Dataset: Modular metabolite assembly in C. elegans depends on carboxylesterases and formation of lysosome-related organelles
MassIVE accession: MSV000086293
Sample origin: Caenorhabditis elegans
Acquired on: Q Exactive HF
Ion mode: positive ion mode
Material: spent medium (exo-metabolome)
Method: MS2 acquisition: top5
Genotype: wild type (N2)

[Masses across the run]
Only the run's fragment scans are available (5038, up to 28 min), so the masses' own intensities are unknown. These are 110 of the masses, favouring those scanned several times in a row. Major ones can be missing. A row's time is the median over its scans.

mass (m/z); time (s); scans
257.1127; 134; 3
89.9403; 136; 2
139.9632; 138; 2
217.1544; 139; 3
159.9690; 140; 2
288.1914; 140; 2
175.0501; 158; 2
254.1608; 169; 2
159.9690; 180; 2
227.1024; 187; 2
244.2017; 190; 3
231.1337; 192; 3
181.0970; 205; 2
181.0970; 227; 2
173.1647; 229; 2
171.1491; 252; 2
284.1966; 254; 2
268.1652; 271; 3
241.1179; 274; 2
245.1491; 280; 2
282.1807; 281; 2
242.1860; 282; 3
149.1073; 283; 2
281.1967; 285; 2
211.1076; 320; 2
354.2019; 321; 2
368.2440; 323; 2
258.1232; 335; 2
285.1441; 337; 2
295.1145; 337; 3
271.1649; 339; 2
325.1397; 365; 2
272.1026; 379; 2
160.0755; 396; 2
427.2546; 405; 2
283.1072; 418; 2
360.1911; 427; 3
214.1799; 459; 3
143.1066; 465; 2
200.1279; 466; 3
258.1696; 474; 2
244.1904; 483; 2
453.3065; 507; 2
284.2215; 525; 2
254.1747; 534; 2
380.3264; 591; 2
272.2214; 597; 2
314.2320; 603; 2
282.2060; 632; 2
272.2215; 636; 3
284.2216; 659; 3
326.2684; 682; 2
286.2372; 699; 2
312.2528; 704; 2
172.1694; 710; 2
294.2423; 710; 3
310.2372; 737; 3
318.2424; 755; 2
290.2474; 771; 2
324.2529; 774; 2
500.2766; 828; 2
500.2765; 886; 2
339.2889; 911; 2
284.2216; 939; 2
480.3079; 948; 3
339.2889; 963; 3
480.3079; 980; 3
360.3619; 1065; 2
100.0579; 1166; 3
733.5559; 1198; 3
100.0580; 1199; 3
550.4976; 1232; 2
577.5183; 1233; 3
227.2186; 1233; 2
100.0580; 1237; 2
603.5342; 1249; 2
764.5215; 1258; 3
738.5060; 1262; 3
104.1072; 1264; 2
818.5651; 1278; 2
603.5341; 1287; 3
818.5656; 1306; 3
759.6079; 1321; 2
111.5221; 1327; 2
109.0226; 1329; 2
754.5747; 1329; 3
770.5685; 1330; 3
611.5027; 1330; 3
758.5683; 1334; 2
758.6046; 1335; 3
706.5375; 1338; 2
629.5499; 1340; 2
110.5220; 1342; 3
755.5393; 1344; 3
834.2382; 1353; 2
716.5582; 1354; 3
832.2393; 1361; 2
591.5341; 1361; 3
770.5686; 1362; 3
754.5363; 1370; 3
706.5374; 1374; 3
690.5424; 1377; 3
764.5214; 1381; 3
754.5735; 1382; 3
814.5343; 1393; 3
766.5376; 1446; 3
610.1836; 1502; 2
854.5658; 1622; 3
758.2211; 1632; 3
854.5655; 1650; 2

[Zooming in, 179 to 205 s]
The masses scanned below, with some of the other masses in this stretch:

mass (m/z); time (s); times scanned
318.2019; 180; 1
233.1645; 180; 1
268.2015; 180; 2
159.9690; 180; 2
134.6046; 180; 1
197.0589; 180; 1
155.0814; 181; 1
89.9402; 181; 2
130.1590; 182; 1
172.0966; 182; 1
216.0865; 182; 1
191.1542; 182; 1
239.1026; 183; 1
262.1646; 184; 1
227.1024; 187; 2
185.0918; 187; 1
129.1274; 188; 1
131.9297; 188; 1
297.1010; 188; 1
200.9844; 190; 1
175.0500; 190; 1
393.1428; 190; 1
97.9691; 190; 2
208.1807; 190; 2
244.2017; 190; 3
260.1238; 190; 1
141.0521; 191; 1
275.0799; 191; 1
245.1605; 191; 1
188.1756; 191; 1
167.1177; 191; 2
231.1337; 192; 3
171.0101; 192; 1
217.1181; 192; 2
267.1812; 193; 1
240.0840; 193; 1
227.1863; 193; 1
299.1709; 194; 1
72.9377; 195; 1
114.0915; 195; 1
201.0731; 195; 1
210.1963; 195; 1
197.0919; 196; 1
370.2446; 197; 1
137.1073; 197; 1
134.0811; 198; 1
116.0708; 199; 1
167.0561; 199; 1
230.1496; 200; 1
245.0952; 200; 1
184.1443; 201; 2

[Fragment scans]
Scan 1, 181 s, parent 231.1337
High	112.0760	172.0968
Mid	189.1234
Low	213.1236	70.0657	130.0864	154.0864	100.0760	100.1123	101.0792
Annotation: Likely formula C10H18N2O4 ([M+H]+, ion C10H19N2O4+). Confidence 0.95. Class: Carboxylic acids and derivatives.
Peak formulas, by exact mass: 70.0657: C4H8N+; 100.0760: C5H10NO+; 100.1123: C6H14N+; 112.0760: C6H10NO+; 130.0864: C6H12NO2+; 154.0864: C8H12NO2+; 172.0968: C8H14NO3+; 189.1234: C8H17N2O3+; 213.1236: C10H17N2O3+

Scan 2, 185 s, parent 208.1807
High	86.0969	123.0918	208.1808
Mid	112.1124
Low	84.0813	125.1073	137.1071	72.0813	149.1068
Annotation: The ion is C12H22N3+. Confidence 1.00.
Peak formulas, by exact mass: 72.0813: C4H10N+; 84.0813: C5H10N+; 86.0969: C5H12N+; 112.1124: C7H14N+; 123.0918: C7H11N2+; 125.1073: C7H13N2+; 137.1071: C8H13N2+; 208.1808: C12H22N3+ (precursor)

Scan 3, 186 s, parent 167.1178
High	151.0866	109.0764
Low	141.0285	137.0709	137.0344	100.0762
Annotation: Likely formula C9H14N2O ([M+H]+, ion C9H15N2O+). Confidence 0.95. Class: Diazines.
Candidates for C9H14N2O [M+H]+, with the chance of each: CCc1ncc(C(C)C)[nH]c1=O (in silico) (0.18); 3-methoxy-5-methyl-2-propan-2-ylpyrazine, COc1nc(C)cnc1C(C)C (0.06); 3-methoxy-2-methyl-5-propan-2-ylpyrazine, COc1nc(C(C)C)cnc1C (0.03); CCC(C)c1nccnc1OC (0.03); something else (0.70)
Peak formulas, by exact mass: 109.0764: C6H9N2+; 137.0709: C7H9N2O+; 151.0866: C8H11N2O+

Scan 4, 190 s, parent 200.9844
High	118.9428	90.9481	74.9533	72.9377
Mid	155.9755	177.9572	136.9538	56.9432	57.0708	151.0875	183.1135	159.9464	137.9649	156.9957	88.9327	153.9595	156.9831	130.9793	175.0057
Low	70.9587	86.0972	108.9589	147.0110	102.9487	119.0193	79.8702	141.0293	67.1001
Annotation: Reads as inorganic or metal-containing ion. Confidence 0.65.

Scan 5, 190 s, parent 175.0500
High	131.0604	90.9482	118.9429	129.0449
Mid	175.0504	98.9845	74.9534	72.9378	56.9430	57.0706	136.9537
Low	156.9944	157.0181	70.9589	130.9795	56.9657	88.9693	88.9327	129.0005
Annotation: [M+H]+ of C9H6N2O2, probably quinoxaline-2-carboxylic acid, O=C(O)c1cnc2ccccc2n1. Much of the strong signal is not assigned to this ion.

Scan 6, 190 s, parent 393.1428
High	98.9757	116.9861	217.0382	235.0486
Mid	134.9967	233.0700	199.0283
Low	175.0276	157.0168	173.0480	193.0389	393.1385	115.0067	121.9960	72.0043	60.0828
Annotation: Likely calcium adduct ion: CaC15H29O9+. Confidence 0.76.

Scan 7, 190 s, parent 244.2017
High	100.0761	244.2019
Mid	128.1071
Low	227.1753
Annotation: Likely formula C12H25N3O2 ([M+H]+, ion C12H26N3O2+). Confidence 0.92. Class: Carboxylic acids and derivatives.
Candidates for C12H25N3O2 [M+H]+, with the chance of each: CCC(=O)NCCCCNCCCNC(C)=O (in silico) (0.11); CCC(=O)NCCCNCCCCNC(C)=O (in silico) (0.05); something else (0.84)
Peak formulas, by exact mass: 100.0761: C5H10NO+; 128.1071: C7H14NO+; 227.1753: C12H23N2O2+; 244.2019: C12H26N3O2+ (precursor)

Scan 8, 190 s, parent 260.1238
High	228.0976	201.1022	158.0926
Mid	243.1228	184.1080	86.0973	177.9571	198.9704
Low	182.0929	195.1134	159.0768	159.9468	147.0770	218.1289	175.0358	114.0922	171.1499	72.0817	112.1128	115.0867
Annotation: Likely formula C10H17N3O5 ([M+H]+, ion C10H18N3O5+). Confidence 0.75.
Candidates for C10H17N3O5 [M+H]+, with the chance of each: COC(=O)NN1C(=O)C(C)C1C1NCC(O)C1O (0.11); something else (0.89)
Peak formulas, by exact mass: 86.0973: C5H12N+; 114.0922: C6H12NO+; 147.0770: C5H11N2O3+; 158.0926: C6H12N3O2+; 159.0768: C6H11N2O3+; 175.0358: C5H7N2O5+; 182.0929: C8H12N3O2+; 184.1080: C8H14N3O2+; 228.0976: C9H14N3O4+; 243.1228: C10H17N3O4+•

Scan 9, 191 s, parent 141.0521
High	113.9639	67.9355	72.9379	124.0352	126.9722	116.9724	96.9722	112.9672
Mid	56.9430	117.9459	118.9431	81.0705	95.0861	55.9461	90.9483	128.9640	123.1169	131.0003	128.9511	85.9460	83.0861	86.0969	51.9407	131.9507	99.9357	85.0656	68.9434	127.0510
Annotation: Fragments with one fitting formula: 127.0510 C5H7N2O2+, 85.0656 C5H9O+.

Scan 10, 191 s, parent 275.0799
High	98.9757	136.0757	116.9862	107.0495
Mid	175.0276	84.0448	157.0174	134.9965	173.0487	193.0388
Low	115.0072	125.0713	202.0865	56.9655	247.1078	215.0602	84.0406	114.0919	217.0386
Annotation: Fragments with one fitting formula: 136.0757 C8H10NO+, 125.0713 C6H9N2O+, 107.0495 C7H7O+, 84.0448 C4H6NO+.

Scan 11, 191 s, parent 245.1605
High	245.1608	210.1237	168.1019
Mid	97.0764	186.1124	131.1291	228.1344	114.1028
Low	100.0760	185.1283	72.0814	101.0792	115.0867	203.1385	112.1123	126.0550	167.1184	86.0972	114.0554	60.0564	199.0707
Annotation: Likely formula C10H20N4O3 ([M+H]+, ion C10H21N4O3+). Confidence 0.93.
Candidates for C10H20N4O3 [M+H]+, with the chance of each: N=C(N)NCCCCNC(=O)CCCC(=O)O (in silico) (0.15); something else (0.85)
Peak formulas, by exact mass: 72.0814: C4H10N+; 97.0764: C5H9N2+; 100.0760: C5H10NO+; 112.1123: C7H14N+; 114.1028: C5H12N3+; 115.0867: C5H11N2O+; 126.0550: C6H8NO2+; 131.1291: C5H15N4+; 167.1184: C9H15N2O+; 168.1019: C9H14NO2+; 185.1283: C9H17N2O2+; 186.1124: C9H16NO3+; 210.1237: C10H16N3O2+; 228.1344: C10H18N3O3+; 245.1608: C10H21N4O3+ (precursor)

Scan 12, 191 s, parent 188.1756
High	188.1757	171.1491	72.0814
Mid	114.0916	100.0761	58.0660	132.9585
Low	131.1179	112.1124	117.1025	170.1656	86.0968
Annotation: Best structure, with high confidence: N8-Acetylspermidine, CC(=O)NCCCCNCCCN (C9H21N3O, [M+H]+). Confidence 0.95. Class: Carboximidic acids and derivatives.
Candidates for C9H21N3O [M+H]+, with the chance of each: N8-Acetylspermidine, CC(=O)NCCCCNCCCN (0.95); something else (0.05)
Peak formulas, by exact mass: 58.0660: C3H8N+; 72.0814: C4H10N+; 86.0968: C5H12N+; 100.0761: C5H10NO+; 112.1124: C7H14N+; 114.0916: C6H12NO+; 117.1025: C5H13N2O+; 131.1179: C6H15N2O+; 170.1656: C9H20N3+; 171.1491: C9H19N2O+; 188.1757: C9H22N3O+ (precursor)

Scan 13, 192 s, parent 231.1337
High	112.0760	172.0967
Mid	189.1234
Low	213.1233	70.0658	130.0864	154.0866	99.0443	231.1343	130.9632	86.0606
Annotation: Likely formula C10H18N2O4 ([M+H]+, ion C10H19N2O4+). Confidence 0.95. Class: Carboxylic acids and derivatives.
Peak formulas, by exact mass: 70.0658: C4H8N+; 99.0443: C5H7O2+; 112.0760: C6H10NO+; 130.0864: C6H12NO2+; 154.0866: C8H12NO2+; 172.0967: C8H14NO3+; 189.1234: C8H17N2O3+; 213.1233: C10H17N2O3+; 231.1343: C10H19N2O4+ (precursor)

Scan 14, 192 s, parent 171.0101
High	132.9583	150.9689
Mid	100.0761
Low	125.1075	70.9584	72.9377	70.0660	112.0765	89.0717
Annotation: Reads as inorganic or metal-containing ion. Confidence 0.80.

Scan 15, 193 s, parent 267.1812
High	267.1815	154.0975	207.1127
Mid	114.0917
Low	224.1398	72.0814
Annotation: Fragments with one fitting formula: 154.0975 C7H12N3O+, 114.0917 C6H12NO+.

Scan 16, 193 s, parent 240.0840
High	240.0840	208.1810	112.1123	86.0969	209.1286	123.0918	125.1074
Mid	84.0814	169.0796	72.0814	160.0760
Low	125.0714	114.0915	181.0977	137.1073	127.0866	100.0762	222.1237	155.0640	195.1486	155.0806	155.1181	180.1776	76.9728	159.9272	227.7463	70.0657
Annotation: Tentative composition C9H15NNaO5+. This ion alone may not settle the call.

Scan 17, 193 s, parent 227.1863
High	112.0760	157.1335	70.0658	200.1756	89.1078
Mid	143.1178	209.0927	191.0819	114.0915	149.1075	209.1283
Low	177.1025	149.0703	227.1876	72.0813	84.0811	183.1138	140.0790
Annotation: Tentative composition C11H23N4O+. Confidence 0.51.
Peak formulas, by exact mass: 70.0658: C4H8N+; 72.0813: C4H10N+; 84.0811: C5H10N+; 89.1078: C4H13N2+; 112.0760: C6H10NO+; 114.0915: C6H12NO+; 143.1178: C7H15N2O+; 149.1075: C9H13N2+; 157.1335: C8H17N2O+; 200.1756: C10H22N3O+; 227.1876: C11H23N4O+ (precursor)

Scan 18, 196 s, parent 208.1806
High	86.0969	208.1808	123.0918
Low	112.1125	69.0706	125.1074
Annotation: The ion is C12H22N3+. Confidence 1.00.
Peak formulas, by exact mass: 69.0706: C5H9+; 86.0969: C5H12N+; 112.1125: C7H14N+; 123.0918: C7H11N2+; 208.1808: C12H22N3+ (precursor)

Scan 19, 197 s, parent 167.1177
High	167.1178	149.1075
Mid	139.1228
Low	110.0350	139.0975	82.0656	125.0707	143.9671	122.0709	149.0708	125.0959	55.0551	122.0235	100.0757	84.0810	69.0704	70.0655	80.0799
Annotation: Likely formula C9H14N2O ([M+H]+, ion C9H15N2O+). Confidence 0.94.
Candidates for C9H14N2O [M+H]+, with the chance of each: 2-(4,5-dimethylpyrimidin-2-yl)propan-2-ol, Cc1cnc(C(C)(C)O)nc1C (0.13); Cc1ccnc(CCCO)c1N (in silico) (0.03); something else (0.84)
Peak formulas, by exact mass: 55.0551: C4H7+; 69.0704: C5H9+; 70.0655: C4H8N+; 82.0656: C5H8N+; 84.0810: C5H10N+; 100.0757: C5H10NO+; 125.0707: C6H9N2O+; 125.0959: C8H13O+; 139.1228: C8H15N2+; 149.1075: C9H13N2+; 167.1178: C9H15N2O+ (precursor)

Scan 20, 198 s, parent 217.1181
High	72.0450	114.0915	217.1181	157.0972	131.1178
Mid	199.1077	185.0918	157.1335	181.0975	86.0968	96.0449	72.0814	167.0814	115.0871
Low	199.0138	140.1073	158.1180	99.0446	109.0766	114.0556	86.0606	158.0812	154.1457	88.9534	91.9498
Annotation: Likely formula C9H16N2O4 ([M+H]+, ion C9H17N2O4+). Confidence 0.89. Class: Carboxylic acids and derivatives.
Candidates for C9H16N2O4 [M+H]+, with the chance of each: CC(=O)NCCCCNC(=O)CC(=O)O (in silico) (0.20); something else (0.80)
Peak formulas, by exact mass: 72.0450: C3H6NO+; 72.0814: C4H10N+; 86.0606: C4H8NO+; 86.0968: C5H12N+; 96.0449: C5H6NO+; 99.0446: C5H7O2+; 109.0766: C6H9N2+; 114.0556: C5H8NO2+; 114.0915: C6H12NO+; 115.0871: C5H11N2O+; 131.1178: C6H15N2O+; 140.1073: C8H14NO+; 157.0972: C7H13N2O2+; 158.0812: C7H12NO3+; 158.1180: C8H16NO2+; 167.0814: C8H11N2O2+; 181.0975: C9H13N2O2+; 185.0918: C8H13N2O3+; 199.1077: C9H15N2O3+; 217.1181: C9H17N2O4+ (precursor)

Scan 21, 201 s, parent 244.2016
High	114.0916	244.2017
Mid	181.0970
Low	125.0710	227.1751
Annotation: The ion is C12H26N3O2+. Confidence 1.00. Class: Carboxylic acids and derivatives.
Peak formulas, by exact mass: 114.0916: C6H12NO+; 244.2017: C12H26N3O2+ (precursor)

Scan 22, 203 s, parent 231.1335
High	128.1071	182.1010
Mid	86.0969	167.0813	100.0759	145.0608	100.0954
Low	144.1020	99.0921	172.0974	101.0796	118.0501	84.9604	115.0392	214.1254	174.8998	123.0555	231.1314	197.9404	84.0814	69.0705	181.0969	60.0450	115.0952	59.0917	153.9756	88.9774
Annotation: Likely formula C10H18N2O4 ([M+H]+, ion C10H19N2O4+). Confidence 0.81. Class: Carboxylic acids and derivatives.
Peak formulas, by exact mass: 60.0450: C2H6NO+; 69.0705: C5H9+; 84.0814: C5H10N+; 86.0969: C5H12N+; 99.0921: C5H11N2+; 100.0759: C5H10NO+; 115.0392: C5H7O3+; 118.0501: C4H8NO3+; 123.0555: C6H7N2O+; 128.1071: C7H14NO+; 144.1020: C7H14NO2+; 145.0608: C5H9N2O3+; 167.0813: C8H11N2O2+; 172.0974: C8H14NO3+; 181.0969: C9H13N2O2+

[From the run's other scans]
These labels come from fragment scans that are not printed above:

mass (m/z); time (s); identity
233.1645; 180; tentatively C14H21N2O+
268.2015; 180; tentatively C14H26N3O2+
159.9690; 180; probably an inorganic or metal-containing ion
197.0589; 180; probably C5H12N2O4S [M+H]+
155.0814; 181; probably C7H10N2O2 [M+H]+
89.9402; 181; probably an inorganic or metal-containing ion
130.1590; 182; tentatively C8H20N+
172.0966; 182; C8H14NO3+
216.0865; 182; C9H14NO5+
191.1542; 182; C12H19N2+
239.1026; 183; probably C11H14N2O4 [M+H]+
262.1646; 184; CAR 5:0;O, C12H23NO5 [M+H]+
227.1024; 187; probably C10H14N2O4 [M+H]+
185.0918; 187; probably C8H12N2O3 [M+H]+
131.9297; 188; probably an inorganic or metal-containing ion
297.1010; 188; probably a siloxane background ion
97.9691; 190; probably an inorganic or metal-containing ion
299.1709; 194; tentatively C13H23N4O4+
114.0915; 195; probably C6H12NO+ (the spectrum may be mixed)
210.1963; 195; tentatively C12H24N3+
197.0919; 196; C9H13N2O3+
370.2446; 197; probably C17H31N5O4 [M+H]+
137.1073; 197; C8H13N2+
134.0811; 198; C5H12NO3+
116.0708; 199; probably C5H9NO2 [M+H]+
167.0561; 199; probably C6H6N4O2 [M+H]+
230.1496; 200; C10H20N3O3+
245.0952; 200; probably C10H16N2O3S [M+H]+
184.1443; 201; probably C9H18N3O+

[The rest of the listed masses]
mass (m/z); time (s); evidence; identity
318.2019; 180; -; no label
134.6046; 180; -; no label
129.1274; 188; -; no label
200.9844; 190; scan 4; probably an inorganic or metal-containing ion
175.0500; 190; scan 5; likely quinoxaline-2-carboxylic acid, C9H6N2O2 [M+H]+ (the spectrum may be mixed)
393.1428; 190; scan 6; probably a calcium adduct ion
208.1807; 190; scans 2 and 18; C12H22N3+
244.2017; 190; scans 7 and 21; probably C12H25N3O2 [M+H]+
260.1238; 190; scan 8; probably C10H17N3O5 [M+H]+
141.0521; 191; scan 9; no label
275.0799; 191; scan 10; no label
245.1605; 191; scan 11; probably C10H20N4O3 [M+H]+
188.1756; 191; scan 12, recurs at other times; N8-Acetylspermidine, C9H21N3O [M+H]+ (perhaps background, or a peak's tail)
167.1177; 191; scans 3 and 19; probably C9H14N2O [M+H]+
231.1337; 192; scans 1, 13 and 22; probably C10H18N2O4 [M+H]+
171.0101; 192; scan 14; probably an inorganic or metal-containing ion
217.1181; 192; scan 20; probably C9H16N2O4 [M+H]+
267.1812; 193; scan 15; no label
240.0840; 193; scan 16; tentatively C9H15NNaO5+
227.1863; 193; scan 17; tentatively C11H23N4O+
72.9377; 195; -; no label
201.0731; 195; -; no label